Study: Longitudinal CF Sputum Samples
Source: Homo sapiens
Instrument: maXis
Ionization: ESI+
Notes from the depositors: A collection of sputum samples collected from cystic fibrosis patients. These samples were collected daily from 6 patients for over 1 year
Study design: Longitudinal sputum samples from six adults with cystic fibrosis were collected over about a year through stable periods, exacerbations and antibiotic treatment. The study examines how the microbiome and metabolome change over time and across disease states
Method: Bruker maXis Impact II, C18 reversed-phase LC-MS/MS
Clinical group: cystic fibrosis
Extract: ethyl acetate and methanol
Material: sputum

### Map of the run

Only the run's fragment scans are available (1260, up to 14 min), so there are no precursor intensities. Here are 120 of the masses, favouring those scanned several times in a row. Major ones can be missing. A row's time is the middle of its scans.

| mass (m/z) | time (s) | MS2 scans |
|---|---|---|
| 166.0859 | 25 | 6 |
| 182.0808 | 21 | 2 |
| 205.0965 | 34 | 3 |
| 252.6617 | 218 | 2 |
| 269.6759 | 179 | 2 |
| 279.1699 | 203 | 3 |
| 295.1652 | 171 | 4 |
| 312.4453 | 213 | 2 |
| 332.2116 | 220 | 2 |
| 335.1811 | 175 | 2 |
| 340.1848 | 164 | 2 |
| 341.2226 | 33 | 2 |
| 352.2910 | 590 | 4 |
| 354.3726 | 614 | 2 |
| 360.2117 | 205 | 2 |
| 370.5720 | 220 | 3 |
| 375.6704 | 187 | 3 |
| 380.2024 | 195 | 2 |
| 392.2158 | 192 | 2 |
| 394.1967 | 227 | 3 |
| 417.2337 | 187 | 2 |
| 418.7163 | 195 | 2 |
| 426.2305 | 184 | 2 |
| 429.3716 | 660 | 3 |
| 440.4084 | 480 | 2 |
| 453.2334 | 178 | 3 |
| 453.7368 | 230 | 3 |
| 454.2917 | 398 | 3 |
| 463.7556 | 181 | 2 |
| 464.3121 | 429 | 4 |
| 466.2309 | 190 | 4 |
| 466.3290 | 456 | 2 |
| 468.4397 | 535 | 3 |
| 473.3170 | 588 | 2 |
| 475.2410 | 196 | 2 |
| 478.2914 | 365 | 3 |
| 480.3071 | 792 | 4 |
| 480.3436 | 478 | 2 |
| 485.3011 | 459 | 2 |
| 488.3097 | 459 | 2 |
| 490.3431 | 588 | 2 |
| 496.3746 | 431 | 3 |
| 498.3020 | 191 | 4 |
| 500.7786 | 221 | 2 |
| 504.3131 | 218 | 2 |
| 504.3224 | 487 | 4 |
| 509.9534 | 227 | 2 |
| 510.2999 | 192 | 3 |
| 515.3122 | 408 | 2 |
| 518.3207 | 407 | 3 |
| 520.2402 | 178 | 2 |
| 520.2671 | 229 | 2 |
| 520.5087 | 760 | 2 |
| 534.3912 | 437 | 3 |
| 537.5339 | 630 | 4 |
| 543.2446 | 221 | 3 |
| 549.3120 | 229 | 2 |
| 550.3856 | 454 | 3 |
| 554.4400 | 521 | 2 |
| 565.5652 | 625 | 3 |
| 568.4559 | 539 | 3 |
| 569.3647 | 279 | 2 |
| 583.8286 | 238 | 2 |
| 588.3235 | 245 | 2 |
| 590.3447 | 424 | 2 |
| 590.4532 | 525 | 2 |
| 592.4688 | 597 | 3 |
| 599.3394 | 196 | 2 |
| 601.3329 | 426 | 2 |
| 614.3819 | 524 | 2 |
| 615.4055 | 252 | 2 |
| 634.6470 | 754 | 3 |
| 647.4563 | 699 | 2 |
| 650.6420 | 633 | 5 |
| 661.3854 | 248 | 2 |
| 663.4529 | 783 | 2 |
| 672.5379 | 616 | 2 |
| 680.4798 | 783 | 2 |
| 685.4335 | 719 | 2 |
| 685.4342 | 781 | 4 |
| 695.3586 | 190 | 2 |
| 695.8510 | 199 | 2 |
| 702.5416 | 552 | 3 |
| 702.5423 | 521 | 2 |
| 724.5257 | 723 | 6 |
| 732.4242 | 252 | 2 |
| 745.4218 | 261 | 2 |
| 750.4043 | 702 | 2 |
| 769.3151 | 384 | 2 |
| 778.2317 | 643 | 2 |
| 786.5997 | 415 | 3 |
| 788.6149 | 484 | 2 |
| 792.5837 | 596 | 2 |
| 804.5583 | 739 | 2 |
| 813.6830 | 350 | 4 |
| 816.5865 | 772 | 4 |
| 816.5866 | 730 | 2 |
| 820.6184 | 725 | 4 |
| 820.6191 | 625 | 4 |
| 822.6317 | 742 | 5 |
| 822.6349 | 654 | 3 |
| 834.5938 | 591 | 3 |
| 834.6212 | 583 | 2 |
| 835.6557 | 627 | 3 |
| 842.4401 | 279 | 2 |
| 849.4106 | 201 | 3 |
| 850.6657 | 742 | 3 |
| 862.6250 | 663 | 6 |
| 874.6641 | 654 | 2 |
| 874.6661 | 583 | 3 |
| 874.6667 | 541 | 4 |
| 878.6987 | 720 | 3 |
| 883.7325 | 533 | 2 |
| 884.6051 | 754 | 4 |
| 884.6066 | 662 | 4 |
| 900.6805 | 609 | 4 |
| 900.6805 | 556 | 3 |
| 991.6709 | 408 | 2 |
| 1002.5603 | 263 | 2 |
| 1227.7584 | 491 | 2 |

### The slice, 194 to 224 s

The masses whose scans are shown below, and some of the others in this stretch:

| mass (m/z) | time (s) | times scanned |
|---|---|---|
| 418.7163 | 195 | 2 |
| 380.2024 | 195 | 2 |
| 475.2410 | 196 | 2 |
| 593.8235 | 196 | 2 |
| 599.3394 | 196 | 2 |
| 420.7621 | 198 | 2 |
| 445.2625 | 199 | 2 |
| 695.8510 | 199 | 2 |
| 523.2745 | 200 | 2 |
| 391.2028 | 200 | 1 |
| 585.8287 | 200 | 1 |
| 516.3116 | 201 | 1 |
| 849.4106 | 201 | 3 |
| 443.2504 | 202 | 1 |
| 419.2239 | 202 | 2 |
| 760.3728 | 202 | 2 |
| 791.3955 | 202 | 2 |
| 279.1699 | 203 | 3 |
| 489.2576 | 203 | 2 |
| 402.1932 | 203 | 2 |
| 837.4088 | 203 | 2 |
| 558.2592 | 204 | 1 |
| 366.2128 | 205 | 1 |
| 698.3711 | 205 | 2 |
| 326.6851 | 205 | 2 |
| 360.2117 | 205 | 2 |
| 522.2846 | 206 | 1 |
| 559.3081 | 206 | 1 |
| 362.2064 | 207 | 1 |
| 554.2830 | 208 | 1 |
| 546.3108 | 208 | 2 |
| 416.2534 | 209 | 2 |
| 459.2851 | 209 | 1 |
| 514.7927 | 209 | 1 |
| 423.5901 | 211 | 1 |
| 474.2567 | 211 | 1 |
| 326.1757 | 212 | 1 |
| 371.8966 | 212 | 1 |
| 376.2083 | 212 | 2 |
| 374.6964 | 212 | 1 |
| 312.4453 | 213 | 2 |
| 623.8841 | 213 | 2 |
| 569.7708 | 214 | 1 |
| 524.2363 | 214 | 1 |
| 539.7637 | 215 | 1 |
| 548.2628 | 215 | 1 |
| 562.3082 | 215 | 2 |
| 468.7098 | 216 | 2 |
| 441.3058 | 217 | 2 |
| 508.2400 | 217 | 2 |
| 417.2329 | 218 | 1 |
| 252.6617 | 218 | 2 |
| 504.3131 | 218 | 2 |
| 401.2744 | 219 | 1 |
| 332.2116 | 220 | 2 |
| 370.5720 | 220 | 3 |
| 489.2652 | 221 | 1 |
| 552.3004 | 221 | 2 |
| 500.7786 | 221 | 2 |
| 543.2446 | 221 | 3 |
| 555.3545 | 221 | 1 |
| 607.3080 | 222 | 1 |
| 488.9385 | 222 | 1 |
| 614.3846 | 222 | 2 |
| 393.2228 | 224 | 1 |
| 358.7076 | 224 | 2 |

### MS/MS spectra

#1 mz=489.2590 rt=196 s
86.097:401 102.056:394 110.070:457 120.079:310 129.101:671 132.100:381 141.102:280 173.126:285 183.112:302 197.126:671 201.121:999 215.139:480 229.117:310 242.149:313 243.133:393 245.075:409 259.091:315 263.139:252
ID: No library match. Formula: undetermined. Small ions: 141.102 C7H13N2O+.

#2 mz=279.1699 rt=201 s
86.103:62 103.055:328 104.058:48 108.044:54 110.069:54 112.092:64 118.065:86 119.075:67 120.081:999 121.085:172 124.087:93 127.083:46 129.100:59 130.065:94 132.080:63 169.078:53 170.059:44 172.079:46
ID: Ion C15H23N2O3+, likely [M+H]+ of C15H22N2O3; structure open. Class: Carboxylic acids and derivatives.
Fragment ions:
103.055 = C8H7+
108.044 = C6H6NO+
118.065 = C8H8N+
120.081 = C8H10N+
130.065 = C9H8N+
132.080 = C9H10N+

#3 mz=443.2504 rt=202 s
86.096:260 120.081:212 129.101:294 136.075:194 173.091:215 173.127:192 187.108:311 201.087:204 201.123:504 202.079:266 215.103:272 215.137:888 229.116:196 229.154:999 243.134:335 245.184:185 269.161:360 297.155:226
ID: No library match. Formula: undetermined. Small ions: 173.091 C7H13N2O3+, 136.075 C8H10NO+, 120.081 C8H10N+, 86.096 C5H12N+. Possible markers: 136.075 (tyrosine immonium), 120.081 (phenylalanine immonium).

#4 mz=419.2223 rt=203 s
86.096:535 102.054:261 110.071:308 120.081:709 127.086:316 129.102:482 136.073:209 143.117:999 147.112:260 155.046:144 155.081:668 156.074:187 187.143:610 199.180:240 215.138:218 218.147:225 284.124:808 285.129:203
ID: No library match. Formula: undetermined. Small ions: 155.081 C7H11N2O2+, 147.112 C6H15N2O2+, 143.117 C7H15N2O+, 129.102 C6H13N2O+, 120.081 C8H10N+, 110.071 C5H8N3+, 102.054 C4H8NO2+, 86.096 C5H12N+. Possible markers: 120.081 (phenylalanine immonium), 110.071 (histidine immonium), 86.096 (leucine or isoleucine immonium).

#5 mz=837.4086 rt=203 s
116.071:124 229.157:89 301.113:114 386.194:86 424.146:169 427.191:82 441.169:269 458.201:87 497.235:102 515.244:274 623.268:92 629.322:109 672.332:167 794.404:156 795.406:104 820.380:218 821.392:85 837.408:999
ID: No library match. Formula: undetermined. Losses from the precursor: NH3 to 820.380, HNCO to 794.404.

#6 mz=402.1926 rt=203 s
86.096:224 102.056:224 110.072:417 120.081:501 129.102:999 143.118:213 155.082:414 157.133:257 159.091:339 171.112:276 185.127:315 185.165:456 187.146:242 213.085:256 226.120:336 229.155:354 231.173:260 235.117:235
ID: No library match. Formula: undetermined. Small ions: 159.091 C10H11N2+, 157.133 C8H17N2O+, 143.118 C7H15N2O+, 129.102 C6H13N2O+, 120.081 C8H10N+, 86.096 C5H12N+. Possible markers: 159.091 (tryptophan immonium), 120.081 (phenylalanine immonium), 86.096 (leucine or isoleucine immonium).

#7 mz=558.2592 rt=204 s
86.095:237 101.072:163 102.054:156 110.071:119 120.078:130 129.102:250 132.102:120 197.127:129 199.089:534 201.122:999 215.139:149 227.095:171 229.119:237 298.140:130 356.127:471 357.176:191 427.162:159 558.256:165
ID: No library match. Formula: undetermined. Small ions: 129.102 C6H13N2O+, 110.071 C5H8N3+, 102.054 C4H8NO2+.

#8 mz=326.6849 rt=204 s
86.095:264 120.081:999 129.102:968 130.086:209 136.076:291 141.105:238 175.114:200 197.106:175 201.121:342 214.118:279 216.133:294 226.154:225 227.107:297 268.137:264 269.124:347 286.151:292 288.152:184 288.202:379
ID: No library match. Formula: undetermined. Small ions: 120.081 C8H10N+. Possible markers: 120.081 (phenylalanine immonium).

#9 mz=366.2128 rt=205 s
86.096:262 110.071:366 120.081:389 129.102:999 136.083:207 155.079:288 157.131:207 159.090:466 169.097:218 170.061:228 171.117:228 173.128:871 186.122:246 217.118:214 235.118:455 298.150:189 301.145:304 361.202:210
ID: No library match. Formula: undetermined. Losses from the precursor: C5H8 to 298.150. Small ions: 169.097 C8H13N2O2+, 129.102 C6H13N2O+, 120.081 C8H10N+, 110.071 C5H8N3+, 86.096 C5H12N+. Possible markers: 120.081 (phenylalanine immonium), 110.071 (histidine immonium), 86.096 (leucine or isoleucine immonium).

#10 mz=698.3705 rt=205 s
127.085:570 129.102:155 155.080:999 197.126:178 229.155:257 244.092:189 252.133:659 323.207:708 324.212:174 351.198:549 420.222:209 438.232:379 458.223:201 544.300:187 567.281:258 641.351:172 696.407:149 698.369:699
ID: Ion C31H52N7O11+, likely [M+H]+ of C31H51N7O11; structure open.
Fragment ions:
129.102 = C6H13N2O+
155.080 = C5H9N5O+•
197.126 = C8H15N5O+•
229.155 = C11H21N2O3+
244.092 = C9H14N3O5+
252.133 = C12H18N3O3+
323.207 = C16H27N4O3+
351.198 = C12H27N6O6+
458.223 = C19H32N5O8+
544.300 = C29H42N3O7+
567.281 = C30H39N4O7+
641.351 = C29H49N6O10+ (loss of C2H3NO)
698.369 = C31H52N7O11+ precursor

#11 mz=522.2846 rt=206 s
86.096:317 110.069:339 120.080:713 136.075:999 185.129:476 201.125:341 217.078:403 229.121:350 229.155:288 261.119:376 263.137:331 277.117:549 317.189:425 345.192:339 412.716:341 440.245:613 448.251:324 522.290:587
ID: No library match. Formula: undetermined. Small ions: 136.075 C8H10NO+, 120.080 C8H10N+, 86.096 C5H12N+. Possible markers: 136.075 (tyrosine immonium), 120.080 (phenylalanine immonium), 86.096 (leucine or isoleucine immonium).

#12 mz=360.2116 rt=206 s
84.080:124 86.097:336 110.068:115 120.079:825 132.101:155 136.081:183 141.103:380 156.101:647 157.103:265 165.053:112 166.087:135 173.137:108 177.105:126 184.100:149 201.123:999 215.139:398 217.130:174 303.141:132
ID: Tentative composition C16H30N3O6+.
Ranked candidates for C16H29N3O6 [M+H]+:
Asp-Leu-Leu, CC(C)CC(NC(=O)C(CC(C)C)NC(=O)C(N)CC(=O)O)C(=O)O: 14%
Asp-Ile-Leu, CCC(C)C(NC(=O)C(N)CC(=O)O)C(=O)NC(CC(C)C)C(=O)O: 10%
Leu-Asp-Leu, CC(C)CC(N)C(=O)NC(CC(=O)O)C(=O)NC(CC(C)C)C(=O)O: 6%
Asp-Leu-Ile, CCC(C)C(NC(=O)C(CC(C)C)NC(=O)C(N)CC(=O)O)C(=O)O: 5%
Asp-Ile-Ile, CCC(C)C(NC(=O)C(NC(=O)C(N)CC(=O)O)C(C)CC)C(=O)O: 5%
not listed: 60%
Fragment ions:
84.080 = C5H10N+
86.097 = C5H12N+
120.079 = C8H10N+
132.101 = C6H14NO2+
156.101 = C8H14NO2+
165.053 = C7H7N3O2+•
184.100 = C12H12N2+•
201.123 = C9H17N2O3+
215.139 = C10H19N2O3+
303.141 = C12H21N3O6+•

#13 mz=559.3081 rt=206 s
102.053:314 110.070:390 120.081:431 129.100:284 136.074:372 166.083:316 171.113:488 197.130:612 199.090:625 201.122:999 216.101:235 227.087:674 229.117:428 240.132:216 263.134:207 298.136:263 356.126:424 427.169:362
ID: Tentative composition C24H43N6O9+. A better scan would help confirm this.
Fragment ions:
120.081 = C8H10N+
171.113 = C8H15N2O2+
201.122 = C9H17N2O3+
216.101 = C13H14NO2+
229.117 = C10H17N2O4+
240.132 = C9H16N6O2+•
263.134 = C9H19N4O5+
298.136 = C8H20N5O7+
427.169 = C19H27N2O9+

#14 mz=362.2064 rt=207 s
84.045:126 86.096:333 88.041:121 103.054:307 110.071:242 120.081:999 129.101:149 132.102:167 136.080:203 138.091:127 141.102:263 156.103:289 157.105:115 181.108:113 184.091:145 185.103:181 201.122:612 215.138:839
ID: Tentative composition C19H28N3O4+.
Ranked candidates for C19H27N3O4 [M+H]+:
Phe-Pro-Val, CC(C)C(NC(=O)C1CCCN1C(=O)C(N)Cc1ccccc1)C(=O)O: 10%
not listed: 90%
Fragment ions:
84.045 = C4H6NO+
86.096 = C5H12N+
103.054 = C8H7+
110.071 = C5H8N3+
120.081 = C8H10N+
129.101 = C6H13N2O+
132.102 = C6H14NO2+
138.091 = C8H12NO+
141.102 = C7H13N2O+
201.122 = C9H17N2O3+
215.138 = C10H19N2O3+

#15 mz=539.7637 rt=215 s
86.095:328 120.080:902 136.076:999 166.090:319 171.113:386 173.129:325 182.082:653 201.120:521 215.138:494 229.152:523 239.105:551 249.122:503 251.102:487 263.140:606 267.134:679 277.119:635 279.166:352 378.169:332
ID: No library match. Formula: undetermined. Small ions: 136.076 C8H10NO+, 120.080 C8H10N+. Possible markers: 136.076 (tyrosine immonium), 120.080 (phenylalanine immonium).

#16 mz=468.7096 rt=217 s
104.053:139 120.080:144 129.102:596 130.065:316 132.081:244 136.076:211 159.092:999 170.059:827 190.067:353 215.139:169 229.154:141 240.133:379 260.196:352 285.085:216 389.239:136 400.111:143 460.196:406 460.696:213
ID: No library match. Formula: undetermined. Small ions: 136.076 C8H10NO+, 132.081 C9H10N+, 130.065 C9H8N+, 129.102 C6H13N2O+, 120.080 C8H10N+. Possible markers: 136.076 (tyrosine immonium), 130.065 (indole methylene).

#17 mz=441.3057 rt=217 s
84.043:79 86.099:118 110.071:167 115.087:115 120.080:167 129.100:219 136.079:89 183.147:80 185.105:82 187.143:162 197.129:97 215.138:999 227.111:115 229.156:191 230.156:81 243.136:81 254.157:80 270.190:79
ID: Ion C22H41N4O5+, likely [M+H]+ of C22H40N4O5; structure open. A better scan would help confirm this.
Fragment ions:
110.071 = C5H8N3+
115.087 = C5H11N2O+
120.080 = C8H10N+
187.143 = C9H19N2O2+
197.129 = C10H17N2O2+
215.138 = C10H19N2O3+

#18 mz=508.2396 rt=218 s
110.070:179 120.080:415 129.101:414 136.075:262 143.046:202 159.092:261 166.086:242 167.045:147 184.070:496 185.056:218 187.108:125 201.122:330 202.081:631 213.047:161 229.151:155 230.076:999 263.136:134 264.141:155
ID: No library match. Formula: undetermined. Small ions: 120.080 C8H10N+, 110.070 C5H8N3+. Possible markers: 120.080 (phenylalanine immonium), 110.070 (histidine immonium).

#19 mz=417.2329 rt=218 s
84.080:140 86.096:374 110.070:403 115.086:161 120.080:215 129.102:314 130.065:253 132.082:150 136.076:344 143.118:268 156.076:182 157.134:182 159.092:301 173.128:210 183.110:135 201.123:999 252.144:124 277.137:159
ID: Tentative composition C18H33N4O7+.
Fragment ions:
84.080 = C5H10N+
86.096 = C5H12N+
110.070 = C5H8N3+
115.086 = C5H11N2O+
120.080 = C8H10N+
129.102 = C6H13N2O+
130.065 = C9H8N+
143.118 = C7H15N2O+
156.076 = C6H10N3O2+
173.128 = C8H17N2O2+
201.123 = C9H17N2O3+
252.144 = C10H22NO6+

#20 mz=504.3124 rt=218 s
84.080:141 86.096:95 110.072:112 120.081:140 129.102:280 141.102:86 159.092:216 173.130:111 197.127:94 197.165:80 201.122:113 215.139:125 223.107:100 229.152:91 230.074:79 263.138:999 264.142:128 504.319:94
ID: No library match. Formula: undetermined. Small ions: 141.102 C7H13N2O+, 129.102 C6H13N2O+, 120.081 C8H10N+, 86.096 C5H12N+.

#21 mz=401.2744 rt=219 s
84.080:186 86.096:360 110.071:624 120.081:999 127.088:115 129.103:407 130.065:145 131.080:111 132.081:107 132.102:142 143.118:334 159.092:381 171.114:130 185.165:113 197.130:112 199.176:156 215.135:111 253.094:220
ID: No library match. Formula: undetermined. Small ions: 159.092 C10H11N2+, 132.102 C6H14NO2+, 132.081 C9H10N+, 130.065 C9H8N+, 86.096 C5H12N+, 84.080 C5H10N+. Possible markers: 159.092 (tryptophan immonium), 86.096 (leucine or isoleucine immonium), 84.080 (lysine or pipecolate immonium).

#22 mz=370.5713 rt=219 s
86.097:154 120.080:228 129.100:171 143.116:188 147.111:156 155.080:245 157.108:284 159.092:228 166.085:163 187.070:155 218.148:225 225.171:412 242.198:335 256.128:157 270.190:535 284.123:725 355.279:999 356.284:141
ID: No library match. Formula: undetermined. Small ions: 157.108 C6H13N4O+, 120.080 C8H10N+. Possible markers: 120.080 (phenylalanine immonium).

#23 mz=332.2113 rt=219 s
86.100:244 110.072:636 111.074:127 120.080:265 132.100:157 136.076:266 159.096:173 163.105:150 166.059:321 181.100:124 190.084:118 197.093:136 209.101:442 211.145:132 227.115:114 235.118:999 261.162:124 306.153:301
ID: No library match. Formula: undetermined. Small ions: 120.080 C8H10N+. Possible markers: 120.080 (phenylalanine immonium).

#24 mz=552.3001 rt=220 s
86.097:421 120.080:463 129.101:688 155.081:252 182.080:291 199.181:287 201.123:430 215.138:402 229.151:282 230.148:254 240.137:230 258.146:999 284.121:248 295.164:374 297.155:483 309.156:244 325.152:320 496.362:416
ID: Tentative composition C26H42N5O8+.
Fragment ions:
86.097 = C5H12N+
120.080 = C8H10N+
129.101 = C6H13N2O+
155.081 = C7H11N2O2+
182.080 = C9H12NO3+
199.181 = C11H23N2O+
201.123 = C9H17N2O3+
215.138 = C10H19N2O3+
240.137 = C16H18NO+
295.164 = C15H23N2O4+
297.155 = C13H21N4O4+
325.152 = C16H23NO6+•

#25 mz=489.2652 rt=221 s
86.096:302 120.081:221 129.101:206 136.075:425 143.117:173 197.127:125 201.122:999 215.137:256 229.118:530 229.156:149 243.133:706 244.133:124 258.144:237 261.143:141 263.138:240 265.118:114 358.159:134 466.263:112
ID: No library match. Formula: undetermined. Small ions: 120.081 C8H10N+, 86.096 C5H12N+. Possible markers: 120.081 (phenylalanine immonium), 86.096 (leucine or isoleucine immonium).

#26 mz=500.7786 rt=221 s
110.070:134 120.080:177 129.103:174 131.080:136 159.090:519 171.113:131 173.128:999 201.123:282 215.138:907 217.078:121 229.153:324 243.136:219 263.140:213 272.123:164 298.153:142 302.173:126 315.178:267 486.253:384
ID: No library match. Formula: undetermined. Small ions: 173.128 C8H17N2O2+, 171.113 C8H15N2O2+, 120.080 C8H10N+. Possible markers: 120.080 (phenylalanine immonium).

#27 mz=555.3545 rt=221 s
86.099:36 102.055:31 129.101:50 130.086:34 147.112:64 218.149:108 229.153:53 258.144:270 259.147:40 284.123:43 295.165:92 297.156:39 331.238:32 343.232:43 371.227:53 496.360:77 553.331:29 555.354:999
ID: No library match. Formula: undetermined. Small ions: 130.086 C6H12NO2+, 102.055 C4H8NO2+.

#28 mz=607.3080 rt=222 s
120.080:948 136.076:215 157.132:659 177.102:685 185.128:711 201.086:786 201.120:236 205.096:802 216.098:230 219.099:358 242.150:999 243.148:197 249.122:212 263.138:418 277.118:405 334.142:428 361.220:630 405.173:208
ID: Ion C28H43N6O9+, likely [M+H]+ of C28H42N6O9; structure open.
Ranked candidates for C28H42N6O9 [M+H]+:
CC(C)CC(NC(=O)C(C)N)C(=O)NCC(=O)NC(Cc1ccccc1)C(=O)NC(CCC(=O)O)C(=O)NC(C)C(=O)O (in silico): 11%
not listed: 89%
Fragment ions:
120.080 = C8H10N+
136.076 = C8H10NO+
157.132 = C8H17N2O+
177.102 = C10H13N2O+
185.128 = C9H17N2O2+
201.086 = C8H13N2O4+
205.096 = C11H13N2O2+
216.098 = C8H14N3O4+
219.099 = C9H11N6O+
242.150 = C11H20N3O3+
243.148 = C15H19N2O+
263.138 = C14H19N2O3+

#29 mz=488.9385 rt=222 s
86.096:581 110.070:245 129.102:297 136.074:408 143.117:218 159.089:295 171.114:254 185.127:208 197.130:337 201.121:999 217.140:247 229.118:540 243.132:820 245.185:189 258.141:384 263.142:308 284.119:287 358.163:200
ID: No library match. Formula: undetermined. Small ions: 129.102 C6H13N2O+, 110.070 C5H8N3+, 86.096 C5H12N+. Possible markers: 110.070 (histidine immonium), 86.096 (leucine or isoleucine immonium).

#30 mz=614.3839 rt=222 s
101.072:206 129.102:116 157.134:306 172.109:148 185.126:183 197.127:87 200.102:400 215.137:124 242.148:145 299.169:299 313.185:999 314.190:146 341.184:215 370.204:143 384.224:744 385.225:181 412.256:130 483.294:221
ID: [M+H]+ of C28H51N7O8; a weak lead is CCC(C)C(NC(=O)C(NC(=O)C(C)NC(=O)C(C)N)C(C)C)C(=O)NC(CCC(N)=O)C(=O)NC(CC(C)C)C(=O)O or something close to it. Class: Carboxylic acids and derivatives.
Fragment ions:
129.102 = C6H13N2O+
157.134 = C8H17N2O+
200.102 = C8H14N3O3+
215.137 = C10H19N2O3+
242.148 = C11H20N3O3+
341.184 = C17H27NO6+•
370.204 = C11H28N7O7+

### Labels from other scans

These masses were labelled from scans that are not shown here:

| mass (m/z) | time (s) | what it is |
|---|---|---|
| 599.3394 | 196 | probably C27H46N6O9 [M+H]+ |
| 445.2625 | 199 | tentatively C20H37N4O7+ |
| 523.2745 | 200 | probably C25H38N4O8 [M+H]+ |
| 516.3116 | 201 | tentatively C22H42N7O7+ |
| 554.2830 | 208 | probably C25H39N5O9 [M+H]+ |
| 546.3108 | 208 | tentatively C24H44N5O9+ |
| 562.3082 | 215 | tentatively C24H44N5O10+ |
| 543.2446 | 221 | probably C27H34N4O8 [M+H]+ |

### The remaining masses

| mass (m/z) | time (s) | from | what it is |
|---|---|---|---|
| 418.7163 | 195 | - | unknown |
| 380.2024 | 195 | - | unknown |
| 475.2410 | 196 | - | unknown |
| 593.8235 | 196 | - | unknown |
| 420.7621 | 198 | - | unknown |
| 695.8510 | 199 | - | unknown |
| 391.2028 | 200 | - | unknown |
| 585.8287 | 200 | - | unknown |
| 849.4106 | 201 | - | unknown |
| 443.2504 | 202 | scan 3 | unknown |
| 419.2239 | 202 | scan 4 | unknown |
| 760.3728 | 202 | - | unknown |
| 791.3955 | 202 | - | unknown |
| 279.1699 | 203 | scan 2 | probably C15H22N2O3 [M+H]+ |
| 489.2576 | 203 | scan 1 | unknown |
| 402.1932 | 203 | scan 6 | unknown |
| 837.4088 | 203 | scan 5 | unknown |
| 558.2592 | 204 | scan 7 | unknown |
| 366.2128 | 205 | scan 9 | unknown |
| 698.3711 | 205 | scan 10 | probably C31H51N7O11 [M+H]+ |
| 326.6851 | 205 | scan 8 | unknown |
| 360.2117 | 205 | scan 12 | tentatively C16H30N3O6+ |
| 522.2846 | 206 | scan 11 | unknown |
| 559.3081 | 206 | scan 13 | tentatively C24H43N6O9+ |
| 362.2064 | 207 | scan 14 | tentatively C19H28N3O4+ |
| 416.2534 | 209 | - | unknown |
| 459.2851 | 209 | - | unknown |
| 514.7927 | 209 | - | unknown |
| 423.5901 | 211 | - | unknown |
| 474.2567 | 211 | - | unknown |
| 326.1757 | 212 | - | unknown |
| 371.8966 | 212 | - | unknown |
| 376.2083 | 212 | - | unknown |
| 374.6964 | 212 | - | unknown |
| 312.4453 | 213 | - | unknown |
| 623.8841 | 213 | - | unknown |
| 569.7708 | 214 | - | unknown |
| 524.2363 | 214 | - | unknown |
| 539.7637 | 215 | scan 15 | unknown |
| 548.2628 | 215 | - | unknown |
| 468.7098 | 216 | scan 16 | unknown |
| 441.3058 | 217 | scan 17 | probably C22H40N4O5 [M+H]+ |
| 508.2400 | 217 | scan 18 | unknown |
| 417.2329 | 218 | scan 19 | tentatively C18H33N4O7+ |
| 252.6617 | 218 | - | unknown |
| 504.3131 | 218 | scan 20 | unknown |
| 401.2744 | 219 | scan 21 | unknown |
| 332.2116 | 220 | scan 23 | unknown |
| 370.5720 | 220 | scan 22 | unknown |
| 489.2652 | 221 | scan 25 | unknown |
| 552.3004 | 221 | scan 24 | tentatively C26H42N5O8+ |
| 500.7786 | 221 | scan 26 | unknown |
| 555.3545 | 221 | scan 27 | unknown |
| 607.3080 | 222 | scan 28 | probably C28H42N6O9 [M+H]+ |
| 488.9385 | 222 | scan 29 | unknown |
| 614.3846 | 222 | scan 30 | tentatively CCC(C)C(NC(=O)C(NC(=O)C(C)NC(=O)C(C)N)C(C)C)C(=O)NC(CCC(N)=O)C(=O)NC(CC(C)C)C(=O)O or an isomer, C28H51N7O8 [M+H]+ |
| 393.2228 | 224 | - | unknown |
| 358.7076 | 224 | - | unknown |